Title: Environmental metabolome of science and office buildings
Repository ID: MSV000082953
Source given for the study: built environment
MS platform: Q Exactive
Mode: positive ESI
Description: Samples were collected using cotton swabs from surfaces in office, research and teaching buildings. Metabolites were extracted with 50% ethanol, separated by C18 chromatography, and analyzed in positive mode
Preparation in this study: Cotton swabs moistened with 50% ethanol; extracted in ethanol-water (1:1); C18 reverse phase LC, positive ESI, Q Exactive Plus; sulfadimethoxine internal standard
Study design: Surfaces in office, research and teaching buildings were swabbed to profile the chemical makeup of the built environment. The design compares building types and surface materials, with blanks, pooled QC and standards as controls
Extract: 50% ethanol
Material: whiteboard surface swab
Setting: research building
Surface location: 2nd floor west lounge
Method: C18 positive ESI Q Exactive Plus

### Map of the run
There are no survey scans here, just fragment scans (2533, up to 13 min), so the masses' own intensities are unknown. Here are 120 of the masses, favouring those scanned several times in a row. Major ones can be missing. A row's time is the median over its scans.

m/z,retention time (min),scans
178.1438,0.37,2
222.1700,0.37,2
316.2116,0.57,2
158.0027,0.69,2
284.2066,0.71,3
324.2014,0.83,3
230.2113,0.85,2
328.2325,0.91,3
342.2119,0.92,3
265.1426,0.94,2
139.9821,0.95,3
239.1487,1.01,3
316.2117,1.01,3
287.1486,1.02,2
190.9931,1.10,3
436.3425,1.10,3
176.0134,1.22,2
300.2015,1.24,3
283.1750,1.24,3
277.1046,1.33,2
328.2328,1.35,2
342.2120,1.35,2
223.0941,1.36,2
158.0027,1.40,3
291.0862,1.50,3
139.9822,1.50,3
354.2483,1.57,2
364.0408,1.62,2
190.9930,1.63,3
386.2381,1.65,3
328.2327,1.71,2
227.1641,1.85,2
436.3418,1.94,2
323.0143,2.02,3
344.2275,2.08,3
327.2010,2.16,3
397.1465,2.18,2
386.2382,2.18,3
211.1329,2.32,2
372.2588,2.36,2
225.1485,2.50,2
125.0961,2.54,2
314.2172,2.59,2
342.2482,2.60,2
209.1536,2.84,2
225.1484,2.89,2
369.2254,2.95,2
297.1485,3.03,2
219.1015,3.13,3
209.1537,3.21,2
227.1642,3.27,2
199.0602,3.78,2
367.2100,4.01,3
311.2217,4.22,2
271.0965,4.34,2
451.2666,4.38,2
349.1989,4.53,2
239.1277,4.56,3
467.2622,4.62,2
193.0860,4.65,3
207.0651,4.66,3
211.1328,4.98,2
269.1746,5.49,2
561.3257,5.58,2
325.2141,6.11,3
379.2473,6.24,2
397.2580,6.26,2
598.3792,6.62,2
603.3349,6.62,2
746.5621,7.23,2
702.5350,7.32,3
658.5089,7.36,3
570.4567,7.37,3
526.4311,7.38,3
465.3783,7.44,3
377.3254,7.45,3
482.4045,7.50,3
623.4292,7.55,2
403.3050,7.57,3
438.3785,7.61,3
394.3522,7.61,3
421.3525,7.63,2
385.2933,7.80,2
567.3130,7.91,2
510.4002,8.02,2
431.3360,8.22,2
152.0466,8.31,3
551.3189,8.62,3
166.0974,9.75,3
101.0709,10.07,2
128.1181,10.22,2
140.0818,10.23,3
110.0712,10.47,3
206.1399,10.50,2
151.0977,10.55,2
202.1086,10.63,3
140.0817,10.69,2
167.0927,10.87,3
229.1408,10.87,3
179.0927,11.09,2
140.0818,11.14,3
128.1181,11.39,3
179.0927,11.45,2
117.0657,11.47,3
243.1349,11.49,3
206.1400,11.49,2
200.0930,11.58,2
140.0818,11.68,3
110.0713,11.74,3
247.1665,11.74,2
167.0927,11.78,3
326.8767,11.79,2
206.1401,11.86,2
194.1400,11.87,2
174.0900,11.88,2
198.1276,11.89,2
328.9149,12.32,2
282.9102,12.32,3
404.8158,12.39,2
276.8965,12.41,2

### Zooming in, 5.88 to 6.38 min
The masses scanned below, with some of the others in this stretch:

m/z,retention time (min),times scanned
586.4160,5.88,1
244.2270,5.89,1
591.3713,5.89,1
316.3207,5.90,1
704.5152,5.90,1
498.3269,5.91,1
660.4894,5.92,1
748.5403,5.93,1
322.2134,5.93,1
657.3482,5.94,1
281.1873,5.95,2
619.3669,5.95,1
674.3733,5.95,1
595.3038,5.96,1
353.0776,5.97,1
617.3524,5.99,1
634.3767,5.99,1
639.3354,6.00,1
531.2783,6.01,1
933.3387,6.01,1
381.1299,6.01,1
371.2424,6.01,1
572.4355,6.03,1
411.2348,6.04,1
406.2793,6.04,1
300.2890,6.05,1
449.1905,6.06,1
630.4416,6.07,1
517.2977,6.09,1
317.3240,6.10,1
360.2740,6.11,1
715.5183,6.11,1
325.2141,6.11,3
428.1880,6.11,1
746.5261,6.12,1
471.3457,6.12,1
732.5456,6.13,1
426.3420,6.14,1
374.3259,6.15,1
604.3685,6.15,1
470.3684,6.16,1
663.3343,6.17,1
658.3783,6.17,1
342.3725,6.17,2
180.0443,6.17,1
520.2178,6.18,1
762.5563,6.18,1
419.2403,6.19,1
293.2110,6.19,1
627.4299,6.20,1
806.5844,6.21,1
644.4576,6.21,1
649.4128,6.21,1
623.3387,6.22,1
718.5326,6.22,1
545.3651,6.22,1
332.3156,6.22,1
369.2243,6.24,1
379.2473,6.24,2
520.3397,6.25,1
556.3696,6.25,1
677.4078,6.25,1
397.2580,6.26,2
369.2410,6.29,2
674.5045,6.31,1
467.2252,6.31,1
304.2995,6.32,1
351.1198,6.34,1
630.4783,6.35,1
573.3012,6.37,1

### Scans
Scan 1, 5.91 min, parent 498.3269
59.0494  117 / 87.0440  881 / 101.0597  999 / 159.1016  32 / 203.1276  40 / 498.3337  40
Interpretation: Likely formula C23H44O10 ([M+NH4]+, ion C23H48NO10+).
Possible structures for C23H44O10 [M+NH4]+ (probability):
- CC(COC(C)COC(C)COC(C)COC(C)COC(C)COC(C)COC=O)OC=O (in silico) (17%)
- not listed (83%)
Assigned peaks:
- 59.0494 C3H7O+
- 87.0440 C4H7O2+
- 101.0597 C5H9O2+

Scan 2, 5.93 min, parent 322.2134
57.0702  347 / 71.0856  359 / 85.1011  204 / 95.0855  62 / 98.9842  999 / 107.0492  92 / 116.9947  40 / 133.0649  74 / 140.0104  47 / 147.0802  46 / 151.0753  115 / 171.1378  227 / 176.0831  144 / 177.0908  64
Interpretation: Ranked ion formulas (unconfirmed): C15H33NO4P+, score 0.59. Under C15H33NO4P+: fragment formulas: 147.0802 C10H11O+, 140.0104 C2H7NO4P+, 133.0649 C9H9O+, 107.0492 C7H7O+, 98.9842 H4O4P+, 95.0855 C7H11+, 85.1011 C6H13+, 71.0856 C5H11+, 57.0702 C4H9+. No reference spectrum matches.

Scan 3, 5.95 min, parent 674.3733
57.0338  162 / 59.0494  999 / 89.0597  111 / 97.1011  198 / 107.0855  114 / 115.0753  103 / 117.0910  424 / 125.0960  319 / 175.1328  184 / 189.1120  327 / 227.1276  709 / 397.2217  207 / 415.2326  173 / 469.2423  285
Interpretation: Tentative composition C33H56NO13+. Another ion of the same compound would help confirm this.
Assigned peaks:
- 57.0338 C3H5O+
- 59.0494 C3H7O+
- 89.0597 C4H9O2+
- 97.1011 C7H13+
- 107.0855 C8H11+
- 115.0753 C6H11O2+
- 117.0910 C6H13O2+
- 125.0960 C8H13O+
- 175.1328 C9H19O3+
- 189.1120 C9H17O4+
- 227.1276 C12H19O4+
- 397.2217 C21H33O7+
- 415.2326 C21H35O8+
- 469.2423 C24H37O9+

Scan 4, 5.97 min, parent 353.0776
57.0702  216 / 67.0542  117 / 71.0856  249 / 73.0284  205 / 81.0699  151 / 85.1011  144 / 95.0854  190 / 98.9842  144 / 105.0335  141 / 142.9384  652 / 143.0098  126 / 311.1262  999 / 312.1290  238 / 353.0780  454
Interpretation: Likely formula C18H18O5 ([M+K]+, ion C18H18KO5+). This scan alone may not settle the call.
Assigned peaks:
- 57.0702 C4H9+
- 67.0542 C5H7+
- 71.0856 C5H11+
- 73.0284 C3H5O2+
- 81.0699 C6H9+
- 85.1011 C6H13+
- 95.0854 C7H11+
- 98.9842 C2H4KO2+
- 105.0335 C7H5O+
- 142.9384 C2KO5+
- 143.0098 C4H8KO3+
- 353.0780 C18H18KO5+ (precursor)

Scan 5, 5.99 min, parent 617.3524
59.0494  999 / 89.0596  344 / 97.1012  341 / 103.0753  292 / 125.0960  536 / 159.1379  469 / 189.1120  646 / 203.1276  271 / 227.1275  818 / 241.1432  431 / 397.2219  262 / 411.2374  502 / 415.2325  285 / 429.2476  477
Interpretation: Tentative composition C31H53O12+.
Assigned peaks:
- 59.0494 C3H7O+
- 89.0596 C4H9O2+
- 97.1012 C7H13+
- 103.0753 C5H11O2+
- 125.0960 C8H13O+
- 159.1379 C9H19O2+
- 189.1120 C9H17O4+
- 203.1276 C10H19O4+
- 227.1275 C12H19O4+
- 241.1432 C13H21O4+
- 397.2219 C21H33O7+
- 411.2374 C22H35O7+
- 415.2325 C21H35O8+
- 429.2476 C22H37O8+ loss of C9H16O4

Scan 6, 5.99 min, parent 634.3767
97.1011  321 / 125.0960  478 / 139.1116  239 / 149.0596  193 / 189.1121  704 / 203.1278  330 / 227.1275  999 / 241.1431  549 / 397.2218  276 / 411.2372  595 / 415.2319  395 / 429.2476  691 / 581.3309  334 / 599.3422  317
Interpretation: Tentative composition C31H56NO12+.
Assigned peaks:
- 97.1011 C7H13+
- 125.0960 C8H13O+
- 139.1116 C9H15O+
- 149.0596 C9H9O2+
- 189.1121 C9H17O4+
- 203.1278 C10H19O4+
- 227.1275 C12H19O4+
- 241.1431 C13H21O4+
- 397.2218 C21H33O7+
- 411.2372 C22H35O7+
- 415.2319 C21H35O8+
- 429.2476 C22H37O8+
- 581.3309 C31H49O10+ loss of 2 H2O + NH3
- 599.3422 C31H51O11+ loss of H2O + NH3

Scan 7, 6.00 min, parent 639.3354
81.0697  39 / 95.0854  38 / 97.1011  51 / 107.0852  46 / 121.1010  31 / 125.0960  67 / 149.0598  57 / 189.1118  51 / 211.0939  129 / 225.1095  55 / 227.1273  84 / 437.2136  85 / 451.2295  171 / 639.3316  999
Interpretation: Tentative composition C31H52NaO12+.
Assigned peaks:
- 81.0697 C6H9+
- 95.0854 C7H11+
- 97.1011 C7H13+
- 107.0852 C8H11+
- 121.1010 C9H13+
- 125.0960 C8H13O+
- 149.0598 C9H9O2+
- 189.1118 C9H17O4+
- 211.0939 C9H16NaO4+
- 225.1095 C10H18NaO4+
- 227.1273 C12H19O4+
- 437.2136 C21H34NaO8+
- 451.2295 C22H36NaO8+ loss of C9H16O4
- 639.3316 C31H52NaO12+ (precursor)

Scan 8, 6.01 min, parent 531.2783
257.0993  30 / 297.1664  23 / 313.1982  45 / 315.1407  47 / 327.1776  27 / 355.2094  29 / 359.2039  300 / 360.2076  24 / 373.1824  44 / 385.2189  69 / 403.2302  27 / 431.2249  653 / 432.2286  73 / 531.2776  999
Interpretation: Ranked ion formulas (unconfirmed): C25H40N4NaO7+, score 0.13; C30H43O6S+, score 0.12. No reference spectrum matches.

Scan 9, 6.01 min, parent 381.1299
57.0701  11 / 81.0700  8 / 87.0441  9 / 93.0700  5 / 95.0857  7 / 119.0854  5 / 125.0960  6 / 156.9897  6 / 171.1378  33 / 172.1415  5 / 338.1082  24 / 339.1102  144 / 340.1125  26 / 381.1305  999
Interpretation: Tentative composition C20H22NaO6+. Another ion of the same compound would help confirm this.

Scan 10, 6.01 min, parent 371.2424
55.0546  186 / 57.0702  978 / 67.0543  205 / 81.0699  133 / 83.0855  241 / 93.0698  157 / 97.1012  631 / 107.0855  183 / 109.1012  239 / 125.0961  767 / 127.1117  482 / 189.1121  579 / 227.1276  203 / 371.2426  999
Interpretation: Tentative composition C20H35O6+.
Assigned peaks:
- 55.0546 C4H7+
- 57.0702 C4H9+
- 67.0543 C5H7+
- 81.0699 C6H9+
- 83.0855 C6H11+
- 93.0698 C7H9+
- 97.1012 C7H13+
- 107.0855 C8H11+
- 109.1012 C8H13+
- 125.0961 C8H13O+
- 127.1117 C8H15O+
- 189.1121 C9H17O4+ loss of C11H18O2
- 227.1276 C12H19O4+ loss of C8H16O2
- 371.2426 C20H35O6+ (precursor)

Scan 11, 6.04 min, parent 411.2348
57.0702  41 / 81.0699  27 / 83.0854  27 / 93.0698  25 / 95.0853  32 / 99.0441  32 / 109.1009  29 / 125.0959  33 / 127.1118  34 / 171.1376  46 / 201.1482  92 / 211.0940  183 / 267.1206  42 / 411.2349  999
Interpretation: Tentative composition C20H36NaO7+.
Assigned peaks:
- 57.0702 C4H9+
- 81.0699 C6H9+
- 83.0854 C6H11+
- 93.0698 C7H9+
- 95.0853 C7H11+
- 99.0441 C5H7O2+
- 109.1009 C8H13+
- 125.0959 C8H13O+
- 127.1118 C8H15O+
- 171.1376 C10H19O2+
- 201.1482 C11H21O3+
- 211.0940 C9H16NaO4+
- 267.1206 C12H20NaO5+ loss of C8H16O2
- 411.2349 C20H36NaO7+ (precursor)

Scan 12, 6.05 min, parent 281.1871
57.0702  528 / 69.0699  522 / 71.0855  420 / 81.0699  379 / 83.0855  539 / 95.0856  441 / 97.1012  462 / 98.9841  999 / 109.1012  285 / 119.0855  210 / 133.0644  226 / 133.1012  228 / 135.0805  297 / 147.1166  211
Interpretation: Small ions: 147.1166 C11H15+, 135.0805 C9H11O+, 133.1012 C10H13+, 119.0855 C9H11+, 109.1012 C8H13+, 97.1012 C7H13+, 95.0856 C7H11+, 83.0855 C6H11+, 81.0699 C6H9+, 71.0855 C5H11+, 69.0699 C5H9+, 57.0702 C4H9+. Ranked ion formulas (unconfirmed): C13H30O4P+, score 0.08. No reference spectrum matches.

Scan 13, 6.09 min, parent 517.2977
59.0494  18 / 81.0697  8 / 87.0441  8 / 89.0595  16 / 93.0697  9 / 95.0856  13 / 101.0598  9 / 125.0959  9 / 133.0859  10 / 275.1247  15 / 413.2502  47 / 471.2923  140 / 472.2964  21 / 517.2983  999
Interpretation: Losses from the precursor: CH2O2 to 471.2923. Small ions: 133.0859 C6H13O3+, 125.0959 C8H13O+, 101.0598 C5H9O2+, 95.0856 C7H11+, 93.0697 C7H9+, 89.0595 C4H9O2+, 87.0441 C4H7O2+, 81.0697 C6H9+, 59.0494 C3H7O+. Formula: undetermined. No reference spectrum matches.

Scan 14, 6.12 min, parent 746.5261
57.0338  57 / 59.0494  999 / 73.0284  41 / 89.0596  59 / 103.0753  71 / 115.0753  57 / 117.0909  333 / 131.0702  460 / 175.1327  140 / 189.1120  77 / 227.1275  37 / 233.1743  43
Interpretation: Likely formula C36H72O14 ([M+NH4]+, ion C36H76NO14+). This scan alone may not settle the call.
Possible structures for C36H72O14 [M+NH4]+ (probability):
- CC(O)COC(C)COC(C)COC(C)COC(C)COC(C)COC(C)COC(C)COC(C)COC(C)COC(C)COCCC(=O)O (13%)
- not listed (87%)
Assigned peaks:
- 57.0338 C3H5O+
- 59.0494 C3H7O+
- 73.0284 C3H5O2+
- 89.0596 C4H9O2+
- 103.0753 C5H11O2+
- 115.0753 C6H11O2+
- 117.0909 C6H13O2+
- 131.0702 C6H11O3+
- 175.1327 C9H19O3+
- 189.1120 C9H17O4+
- 233.1743 C12H25O4+

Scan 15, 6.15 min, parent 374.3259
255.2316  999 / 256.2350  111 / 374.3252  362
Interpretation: [M]+ of C21H44NO4; a weak lead is bis(2-hydroxyethyl)-methyl-(2-tetradecanoyloxyethyl)azanium, CCCCCCCCCCCCCC(=O)OCC[N+](C)(CCO)CCO or something close to it.
Assigned peaks:
- 255.2316 C16H31O2+ loss of C5H13NO2
- 374.3252 C21H44NO4+ (precursor)

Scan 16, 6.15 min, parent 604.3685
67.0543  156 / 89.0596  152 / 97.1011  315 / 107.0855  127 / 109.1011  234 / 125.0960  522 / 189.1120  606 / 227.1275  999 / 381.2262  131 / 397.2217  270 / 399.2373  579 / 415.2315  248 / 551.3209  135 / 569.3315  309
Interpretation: Tentative composition C30H54NO11+.
Assigned peaks:
- 67.0543 C5H7+
- 89.0596 C4H9O2+
- 97.1011 C7H13+
- 107.0855 C8H11+
- 109.1011 C8H13+
- 125.0960 C8H13O+
- 189.1120 C9H17O4+
- 227.1275 C12H19O4+
- 381.2262 C21H33O6+
- 397.2217 C21H33O7+
- 399.2373 C21H35O7+
- 415.2315 C21H35O8+ loss of C9H19NO3
- 551.3209 C30H47O9+ loss of 2 H2O + NH3
- 569.3315 C30H49O10+ loss of H2O + NH3

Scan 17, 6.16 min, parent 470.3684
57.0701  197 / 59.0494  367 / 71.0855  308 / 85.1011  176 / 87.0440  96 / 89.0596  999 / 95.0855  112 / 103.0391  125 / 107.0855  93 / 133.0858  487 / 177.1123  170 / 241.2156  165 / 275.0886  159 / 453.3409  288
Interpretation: [M+NH4]+ of C23H48O8; a weak lead is CCCCCCCCCOCCOCCOCCOCCOCCOCCOCCO or something close to it.
Possible structures for C23H48O8 [M+NH4]+ (probability):
- CCCCCCCCCOCCOCCOCCOCCOCCOCCOCCO (39%)
- not listed (61%)
Assigned peaks:
- 57.0701 C4H9+
- 59.0494 C3H7O+
- 71.0855 C5H11+
- 85.1011 C6H13+
- 87.0440 C4H7O2+
- 89.0596 C4H9O2+
- 95.0855 C7H11+
- 103.0391 C4H7O3+
- 107.0855 C8H11+
- 133.0858 C6H13O3+
- 177.1123 C8H17O4+
- 241.2156 C15H29O2+
- 453.3409 C23H49O8+ loss of NH3

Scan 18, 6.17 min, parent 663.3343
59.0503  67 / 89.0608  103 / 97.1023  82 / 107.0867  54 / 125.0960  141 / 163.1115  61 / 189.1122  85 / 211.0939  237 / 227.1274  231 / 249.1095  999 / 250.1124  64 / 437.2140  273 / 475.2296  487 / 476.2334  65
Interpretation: Likely formula C33H52O12 ([M+Na]+, ion C33H52NaO12+). Another ion of the same compound would help confirm this.
Assigned peaks:
- 125.0960 C8H13O+
- 163.1115 C11H15O+
- 189.1122 C9H17O4+
- 211.0939 C9H16NaO4+
- 227.1274 C12H19O4+
- 249.1095 C12H18NaO4+
- 437.2140 C21H34NaO8+
- 475.2296 C24H36NaO8+ loss of C9H16O4

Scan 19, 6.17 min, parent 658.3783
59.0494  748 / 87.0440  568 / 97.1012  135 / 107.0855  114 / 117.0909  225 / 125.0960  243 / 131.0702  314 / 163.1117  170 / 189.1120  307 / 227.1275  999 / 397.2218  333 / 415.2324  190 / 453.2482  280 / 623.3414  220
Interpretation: Comes out with scan 18, and together they fit one molecule, C33H52O12, as [M+Na]+ there and [M+NH4]+ here. From this scan alone: Losses from the precursor: H2O + NH3 to 623.3414. Ranked ion formulas (unconfirmed): C33H56NO12+, score 0.57. If right, neutral C33H52O12, [M+NH4]+. Under C33H56NO12+: fragments: 623.3414 C33H51O11+, 453.2482 C24H37O8+, 415.2324 C21H35O8+, 397.2218 C21H33O7+, 227.1275 C12H19O4+, 189.1120 C9H17O4+, 163.1117 C11H15O+, 131.0702 C6H11O3+, 125.0960 C8H13O+, 117.0909 C6H13O2+, 107.0855 C8H11+, 97.1012 C7H13+, 87.0440 C4H7O2+, 59.0494 C3H7O+. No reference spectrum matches.

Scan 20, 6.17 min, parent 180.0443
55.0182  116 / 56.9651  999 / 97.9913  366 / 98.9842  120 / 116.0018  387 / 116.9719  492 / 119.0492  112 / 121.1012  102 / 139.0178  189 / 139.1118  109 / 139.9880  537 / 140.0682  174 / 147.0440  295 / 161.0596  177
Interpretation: Small ions: 55.0182 C3H3O+. Formula: undetermined. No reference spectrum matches.

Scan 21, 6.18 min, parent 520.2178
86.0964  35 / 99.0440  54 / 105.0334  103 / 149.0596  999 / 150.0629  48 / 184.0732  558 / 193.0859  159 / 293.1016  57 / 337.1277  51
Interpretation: Ranked ion formulas (unconfirmed): C26H34NO10+, score 0.85. If right, neutral C26H30O10, [M+NH4]+. Under C26H34NO10+: fragments: 337.1277 C17H21O7+, 293.1016 C15H17O6+, 193.0859 C11H13O3+, 149.0596 C9H9O2+, 105.0334 C7H5O+, 99.0440 C5H7O2+. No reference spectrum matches.

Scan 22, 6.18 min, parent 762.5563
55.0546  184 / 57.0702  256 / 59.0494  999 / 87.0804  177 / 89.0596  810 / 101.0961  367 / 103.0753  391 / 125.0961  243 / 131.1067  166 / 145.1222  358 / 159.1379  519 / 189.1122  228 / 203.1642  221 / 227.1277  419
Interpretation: Tentative composition C37H80NO14+.
Assigned peaks:
- 55.0546 C4H7+
- 57.0702 C4H9+
- 59.0494 C3H7O+
- 87.0804 C5H11O+
- 89.0596 C4H9O2+
- 101.0961 C6H13O+
- 103.0753 C5H11O2+
- 125.0961 C8H13O+
- 131.1067 C7H15O2+
- 145.1222 C8H17O2+
- 159.1379 C9H19O2+
- 189.1122 C9H17O4+
- 203.1642 C11H23O3+
- 227.1277 C12H19O4+

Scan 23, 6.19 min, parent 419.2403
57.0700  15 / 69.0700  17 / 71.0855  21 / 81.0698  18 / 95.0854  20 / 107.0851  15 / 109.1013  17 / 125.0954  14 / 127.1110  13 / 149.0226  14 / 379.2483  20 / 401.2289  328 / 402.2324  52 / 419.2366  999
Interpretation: Losses from the precursor: H2O to 401.2289. Ranked ion formulas (unconfirmed): C22H36NaO6+, score 0.83. If right, neutral C22H36O6, [M+Na]+. Under C22H36NaO6+: fragment formulas: 401.2289 C22H34NaO5+, 379.2483 C22H35O5+, 149.0226 C8H5O3+, 127.1110 C8H15O+, 125.0954 C8H13O+, 109.1013 C8H13+, 107.0851 C8H11+, 95.0854 C7H11+, 81.0698 C6H9+, 71.0855 C5H11+, 69.0700 C5H9+, 57.0700 C4H9+. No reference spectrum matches.

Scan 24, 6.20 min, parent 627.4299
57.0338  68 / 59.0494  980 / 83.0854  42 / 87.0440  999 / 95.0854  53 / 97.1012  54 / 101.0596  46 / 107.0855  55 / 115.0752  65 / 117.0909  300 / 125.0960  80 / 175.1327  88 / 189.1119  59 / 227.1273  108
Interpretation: Tentative composition C31H63O12+. Another ion of the same compound would help confirm this.
Assigned peaks:
- 57.0338 C3H5O+
- 59.0494 C3H7O+
- 83.0854 C6H11+
- 87.0440 C4H7O2+
- 95.0854 C7H11+
- 97.1012 C7H13+
- 101.0596 C5H9O2+
- 107.0855 C8H11+
- 115.0752 C6H11O2+
- 117.0909 C6H13O2+
- 125.0960 C8H13O+
- 175.1327 C9H19O3+
- 189.1119 C9H17O4+
- 227.1273 C12H19O4+

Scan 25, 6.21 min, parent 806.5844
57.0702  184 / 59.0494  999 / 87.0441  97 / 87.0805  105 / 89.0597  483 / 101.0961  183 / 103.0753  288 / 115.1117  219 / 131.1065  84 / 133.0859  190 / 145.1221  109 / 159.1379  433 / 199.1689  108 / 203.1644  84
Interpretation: Likely formula C39H80O15 ([M+NH4]+, ion C39H84NO15+).
Assigned peaks:
- 57.0702 C4H9+
- 59.0494 C3H7O+
- 87.0441 C4H7O2+
- 87.0805 C5H11O+
- 89.0597 C4H9O2+
- 101.0961 C6H13O+
- 103.0753 C5H11O2+
- 115.1117 C7H15O+
- 131.1065 C7H15O2+
- 133.0859 C6H13O3+
- 145.1221 C8H17O2+
- 159.1379 C9H19O2+
- 199.1689 C12H23O2+
- 203.1644 C11H23O3+

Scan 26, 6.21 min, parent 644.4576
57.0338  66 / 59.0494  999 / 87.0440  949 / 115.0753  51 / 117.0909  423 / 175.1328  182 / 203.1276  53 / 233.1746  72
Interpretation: Likely formula C31H62O12 ([M+NH4]+, ion C31H66NO12+).
Assigned peaks:
- 57.0338 C3H5O+
- 59.0494 C3H7O+
- 87.0440 C4H7O2+
- 115.0753 C6H11O2+
- 117.0909 C6H13O2+
- 175.1328 C9H19O3+
- 203.1276 C10H19O4+
- 233.1746 C12H25O4+

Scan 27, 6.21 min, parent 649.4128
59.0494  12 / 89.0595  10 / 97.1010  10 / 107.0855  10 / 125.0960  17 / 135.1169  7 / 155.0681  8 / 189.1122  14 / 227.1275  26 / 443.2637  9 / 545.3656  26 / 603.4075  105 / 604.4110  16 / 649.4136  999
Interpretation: Comes out with scan 26, and together they fit one molecule, C31H62O12, as [M+NH4]+ there and [M+Na]+ here. That would make the ion C31H62NaO12+.
Assigned peaks:
- 59.0494 C3H7O+
- 89.0595 C4H9O2+
- 97.1010 C7H13+
- 107.0855 C8H11+
- 125.0960 C8H13O+
- 135.1169 C10H15+
- 155.0681 C6H12NaO3+
- 189.1122 C9H17O4+
- 227.1275 C12H19O4+
- 545.3656 C27H54NaO9+ loss of C4H8O3
- 603.4075 C30H60NaO10+ loss of CH2O2
- 649.4136 C31H62NaO12+ (precursor)

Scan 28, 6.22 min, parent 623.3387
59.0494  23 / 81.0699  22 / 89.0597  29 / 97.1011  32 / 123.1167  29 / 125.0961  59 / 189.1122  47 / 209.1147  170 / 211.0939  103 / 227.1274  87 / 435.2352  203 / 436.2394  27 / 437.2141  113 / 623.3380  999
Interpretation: Likely formula C31H52O11 ([M+Na]+, ion C31H52NaO11+).
Assigned peaks:
- 59.0494 C3H7O+
- 81.0699 C6H9+
- 89.0597 C4H9O2+
- 97.1011 C7H13+
- 123.1167 C9H15+
- 125.0961 C8H13O+
- 189.1122 C9H17O4+
- 209.1147 C10H18NaO3+
- 211.0939 C9H16NaO4+
- 227.1274 C12H19O4+
- 435.2352 C22H36NaO7+ loss of C9H16O4
- 437.2141 C21H34NaO8+ loss of C10H18O3
- 623.3380 C31H52NaO11+ (precursor)

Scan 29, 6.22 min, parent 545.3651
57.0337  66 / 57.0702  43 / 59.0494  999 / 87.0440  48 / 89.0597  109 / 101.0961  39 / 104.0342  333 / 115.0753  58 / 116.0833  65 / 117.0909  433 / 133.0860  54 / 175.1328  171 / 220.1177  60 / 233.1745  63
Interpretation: Likely formula C27H54O9 ([M+Na]+, ion C27H54NaO9+). Another ion of the same compound would help confirm this.
Assigned peaks:
- 57.0337 C3H5O+
- 57.0702 C4H9+
- 59.0494 C3H7O+
- 87.0440 C4H7O2+
- 89.0597 C4H9O2+
- 115.0753 C6H11O2+
- 117.0909 C6H13O2+
- 133.0860 C6H13O3+
- 175.1328 C9H19O3+
- 233.1745 C12H25O4+

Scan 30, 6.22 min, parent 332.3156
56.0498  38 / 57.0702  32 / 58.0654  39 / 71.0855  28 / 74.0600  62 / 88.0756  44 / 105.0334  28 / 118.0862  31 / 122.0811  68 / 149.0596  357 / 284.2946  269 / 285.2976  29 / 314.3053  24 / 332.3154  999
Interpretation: Tentative composition C19H42NO3+.
Assigned peaks:
- 56.0498 C3H6N+
- 57.0702 C4H9+
- 58.0654 C3H8N+
- 71.0855 C5H11+
- 74.0600 C3H8NO+
- 88.0756 C4H10NO+
- 118.0862 C5H12NO2+
- 122.0811 C4H12NO3+
- 284.2946 C18H38NO+ loss of CH4O2
- 314.3053 C19H40NO2+ loss of H2O
- 332.3154 C19H42NO3+ (precursor)

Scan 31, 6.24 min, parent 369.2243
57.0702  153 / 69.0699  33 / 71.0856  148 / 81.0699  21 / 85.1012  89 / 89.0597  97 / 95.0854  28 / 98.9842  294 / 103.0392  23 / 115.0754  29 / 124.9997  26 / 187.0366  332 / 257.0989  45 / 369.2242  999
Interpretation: Tentative composition C18H34NaO6+. Another ion of the same compound would help confirm this.
Assigned peaks:
- 57.0702 C4H9+
- 69.0699 C5H9+
- 71.0856 C5H11+
- 81.0699 C6H9+
- 85.1012 C6H13+
- 89.0597 C4H9O2+
- 95.0854 C7H11+
- 103.0392 C4H7O3+
- 115.0754 C6H11O2+
- 257.0989 C10H18NaO6+ loss of C8H16
- 369.2242 C18H34NaO6+ (precursor)

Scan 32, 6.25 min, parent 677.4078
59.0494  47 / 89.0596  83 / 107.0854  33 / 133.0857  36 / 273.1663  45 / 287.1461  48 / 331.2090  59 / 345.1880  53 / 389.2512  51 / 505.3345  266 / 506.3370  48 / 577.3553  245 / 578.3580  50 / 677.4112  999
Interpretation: Ranked ion formulas (unconfirmed): C38H61O8S+, score 0.68. If right, neutral C38H60O8S, [M+H]+. Under C38H61O8S+: assigned ions: 577.3553 C33H53O6S+, 505.3345 C30H49O4S+, 389.2512 C24H37O2S+, 345.1880 C21H29O2S+, 331.2090 C21H31OS+, 287.1461 C18H23OS+, 273.1663 C18H25S+, 107.0854 C8H11+, 59.0494 C3H7O+. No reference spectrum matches.

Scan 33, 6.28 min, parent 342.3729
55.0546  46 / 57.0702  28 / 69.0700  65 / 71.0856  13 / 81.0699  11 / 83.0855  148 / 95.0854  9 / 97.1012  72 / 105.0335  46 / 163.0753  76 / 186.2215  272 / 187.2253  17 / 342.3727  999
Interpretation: Composition C22H48NO+; not identified further.
Assigned peaks:
- 55.0546 C4H7+
- 57.0702 C4H9+
- 69.0700 C5H9+
- 71.0856 C5H11+
- 83.0855 C6H11+
- 97.1012 C7H13+
- 186.2215 C12H28N+ loss of C10H20O
- 342.3727 C22H48NO+ (precursor)

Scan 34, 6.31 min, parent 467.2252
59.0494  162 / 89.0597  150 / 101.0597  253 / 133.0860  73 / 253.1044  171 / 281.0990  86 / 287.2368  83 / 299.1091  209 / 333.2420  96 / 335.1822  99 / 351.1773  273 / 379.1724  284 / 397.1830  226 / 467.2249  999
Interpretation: Tentative composition C22H36NaO9+.
Assigned peaks:
- 59.0494 C3H7O+
- 89.0597 C4H9O2+
- 101.0597 C5H9O2+
- 133.0860 C6H13O3+
- 253.1044 C11H18NaO5+
- 281.0990 C12H18NaO6+ loss of C10H18O3
- 287.2368 C20H31O+ loss of C2H5NaO8
- 299.1091 C12H20NaO7+ loss of C10H16O2
- 335.1822 C17H28NaO5+ loss of C5H8O4
- 351.1773 C17H28NaO6+ loss of C5H8O3
- 379.1724 C18H28NaO7+ loss of C4H8O2
- 397.1830 C18H30NaO8+ loss of C4H6O
- 467.2249 C22H36NaO9+ (precursor)

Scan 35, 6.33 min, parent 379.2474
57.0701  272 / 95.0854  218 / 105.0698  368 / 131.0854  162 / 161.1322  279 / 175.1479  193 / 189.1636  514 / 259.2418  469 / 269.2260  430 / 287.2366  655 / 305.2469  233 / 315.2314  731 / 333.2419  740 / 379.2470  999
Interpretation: Composition C22H35O5+; not identified further.
Assigned peaks:
- 57.0701 C4H9+
- 95.0854 C7H11+
- 105.0698 C8H9+
- 131.0854 C10H11+
- 161.1322 C12H17+
- 175.1479 C13H19+
- 189.1636 C14H21+ loss of C8H14O5
- 259.2418 C19H31+ loss of C3H4O5
- 269.2260 C20H29+ loss of C2H6O5
- 287.2366 C20H31O+ loss of C2H4O4
- 305.2469 C20H33O2+ loss of C2H2O3
- 315.2314 C21H31O2+ loss of CH2O2 + H2O
- 333.2419 C21H33O3+ loss of CH2O2
- 379.2470 C22H35O5+ (precursor)

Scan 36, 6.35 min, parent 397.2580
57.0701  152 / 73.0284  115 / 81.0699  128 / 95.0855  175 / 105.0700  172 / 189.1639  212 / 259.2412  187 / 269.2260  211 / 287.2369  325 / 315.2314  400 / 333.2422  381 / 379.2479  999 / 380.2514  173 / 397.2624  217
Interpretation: Composition C22H37O6+; not identified further.
Assigned peaks:
- 57.0701 C4H9+
- 73.0284 C3H5O2+
- 81.0699 C6H9+
- 95.0855 C7H11+
- 105.0700 C8H9+
- 189.1639 C14H21+
- 259.2412 C19H31+ loss of C3H6O6
- 269.2260 C20H29+
- 287.2369 C20H31O+ loss of C2H6O5
- 315.2314 C21H31O2+
- 333.2422 C21H33O3+ loss of CH2O2 + H2O
- 379.2479 C22H35O5+ loss of H2O
- 397.2624 C22H37O6+ (precursor)

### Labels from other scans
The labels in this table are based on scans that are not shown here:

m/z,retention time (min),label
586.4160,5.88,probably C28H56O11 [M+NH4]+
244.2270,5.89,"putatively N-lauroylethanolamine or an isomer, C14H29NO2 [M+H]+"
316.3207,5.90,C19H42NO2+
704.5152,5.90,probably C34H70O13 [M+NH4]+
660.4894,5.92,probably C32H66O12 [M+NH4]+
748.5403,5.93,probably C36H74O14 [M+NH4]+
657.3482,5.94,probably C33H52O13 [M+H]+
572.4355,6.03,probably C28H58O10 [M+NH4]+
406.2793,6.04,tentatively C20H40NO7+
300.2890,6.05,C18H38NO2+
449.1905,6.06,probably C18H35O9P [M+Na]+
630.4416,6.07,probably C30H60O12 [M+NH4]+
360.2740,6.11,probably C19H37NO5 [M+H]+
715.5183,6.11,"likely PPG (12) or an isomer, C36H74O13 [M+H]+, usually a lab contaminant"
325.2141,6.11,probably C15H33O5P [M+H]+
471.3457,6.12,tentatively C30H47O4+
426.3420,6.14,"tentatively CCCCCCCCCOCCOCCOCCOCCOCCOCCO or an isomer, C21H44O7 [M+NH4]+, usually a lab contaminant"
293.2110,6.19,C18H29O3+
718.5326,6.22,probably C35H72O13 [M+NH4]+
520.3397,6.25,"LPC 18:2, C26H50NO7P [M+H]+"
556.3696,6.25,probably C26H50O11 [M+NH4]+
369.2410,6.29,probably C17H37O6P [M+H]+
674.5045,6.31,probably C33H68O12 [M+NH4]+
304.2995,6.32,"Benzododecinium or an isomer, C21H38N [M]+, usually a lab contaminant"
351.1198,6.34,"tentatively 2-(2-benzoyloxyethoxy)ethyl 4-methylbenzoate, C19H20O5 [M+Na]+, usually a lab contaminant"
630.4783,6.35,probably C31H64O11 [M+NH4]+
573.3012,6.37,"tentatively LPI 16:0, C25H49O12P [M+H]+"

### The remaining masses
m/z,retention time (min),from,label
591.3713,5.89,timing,probably [M+Na]+ of the molecule that gives 586.4160 (C28H56O11)
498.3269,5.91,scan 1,probably C23H44O10 [M+NH4]+
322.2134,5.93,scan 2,unlabelled
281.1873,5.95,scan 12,unlabelled
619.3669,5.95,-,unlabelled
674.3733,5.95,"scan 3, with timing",probably [M+NH4]+ of the molecule that gives 657.3482 (C33H52O13)
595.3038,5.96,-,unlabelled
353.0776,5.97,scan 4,probably C18H18O5 [M+K]+
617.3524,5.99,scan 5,tentatively C31H53O12+
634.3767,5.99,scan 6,tentatively C31H56NO12+
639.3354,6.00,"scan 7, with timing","tentatively C31H52NaO12+, though it may just be [M+H-H2O]+ of the molecule that gives 657.3482 (C33H52O13)"
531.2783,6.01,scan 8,unlabelled
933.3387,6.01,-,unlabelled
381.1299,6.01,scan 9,tentatively C20H22NaO6+
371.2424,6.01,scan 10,tentatively C20H35O6+
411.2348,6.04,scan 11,tentatively C20H36NaO7+
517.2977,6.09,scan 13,unlabelled
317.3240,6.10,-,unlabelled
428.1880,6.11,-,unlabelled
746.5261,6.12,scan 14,probably C36H72O14 [M+NH4]+
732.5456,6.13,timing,"probably [M+NH4]+ of the molecule that gives 715.5183 (likely PPG (12) or an isomer), usually a lab contaminant"
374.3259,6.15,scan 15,"tentatively bis(2-hydroxyethyl)-methyl-(2-tetradecanoyloxyethyl)azanium or an isomer, C21H44NO4 [M]+, usually a lab contaminant"
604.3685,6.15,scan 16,tentatively C30H54NO11+
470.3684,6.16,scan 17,"tentatively CCCCCCCCCOCCOCCOCCOCCOCCOCCOCCO or an isomer, C23H48O8 [M+NH4]+, usually a lab contaminant"
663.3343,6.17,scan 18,probably C33H52O12 [M+Na]+
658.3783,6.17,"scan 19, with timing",probably [M+NH4]+ of the molecule that gives 663.3343 (C33H52O12)
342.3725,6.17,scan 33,C22H48NO+
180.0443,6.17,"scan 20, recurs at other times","unlabelled (perhaps background, or a peak's tail)"
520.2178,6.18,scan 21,unlabelled
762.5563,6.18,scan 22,tentatively C37H80NO14+
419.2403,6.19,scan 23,unlabelled
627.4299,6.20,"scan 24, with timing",probably [M+H]+ of the molecule that gives 644.4576 (C31H62O12)
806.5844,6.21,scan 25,probably C39H80O15 [M+NH4]+
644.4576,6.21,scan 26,probably C31H62O12 [M+NH4]+
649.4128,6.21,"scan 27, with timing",probably [M+Na]+ of the molecule that gives 644.4576 (C31H62O12)
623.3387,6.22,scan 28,probably C31H52O11 [M+Na]+
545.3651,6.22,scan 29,probably C27H54O9 [M+Na]+
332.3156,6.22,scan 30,tentatively C19H42NO3+
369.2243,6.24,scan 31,tentatively C18H34NaO6+
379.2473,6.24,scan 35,C22H35O5+
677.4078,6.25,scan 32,unlabelled
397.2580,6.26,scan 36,C22H37O6+
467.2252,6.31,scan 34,tentatively C22H36NaO9+

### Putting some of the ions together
- At 5.88 min, 2 masses probably come from one molecule, C28H56O11: 586.4160 [M+NH4]+ and 591.3713 [M+Na]+.
- At 5.94 min, 2 masses probably come from one molecule, C33H52O13: 657.3482 [M+H]+ and 674.3733 [M+NH4]+.
- At 6.11 min, 2 masses probably come from one molecule, likely PPG (12) or an isomer (C36H74O13), usually a lab contaminant: 715.5183 [M+H]+ and 732.5456 [M+NH4]+.
- At 6.17 min, 2 masses probably come from one molecule, C33H52O12: 663.3343 [M+Na]+ and 658.3783 [M+NH4]+.
- At 6.21 min, 3 masses probably come from one molecule, C31H62O12: 644.4576 [M+NH4]+, 627.4299 [M+H]+ and 649.4128 [M+Na]+.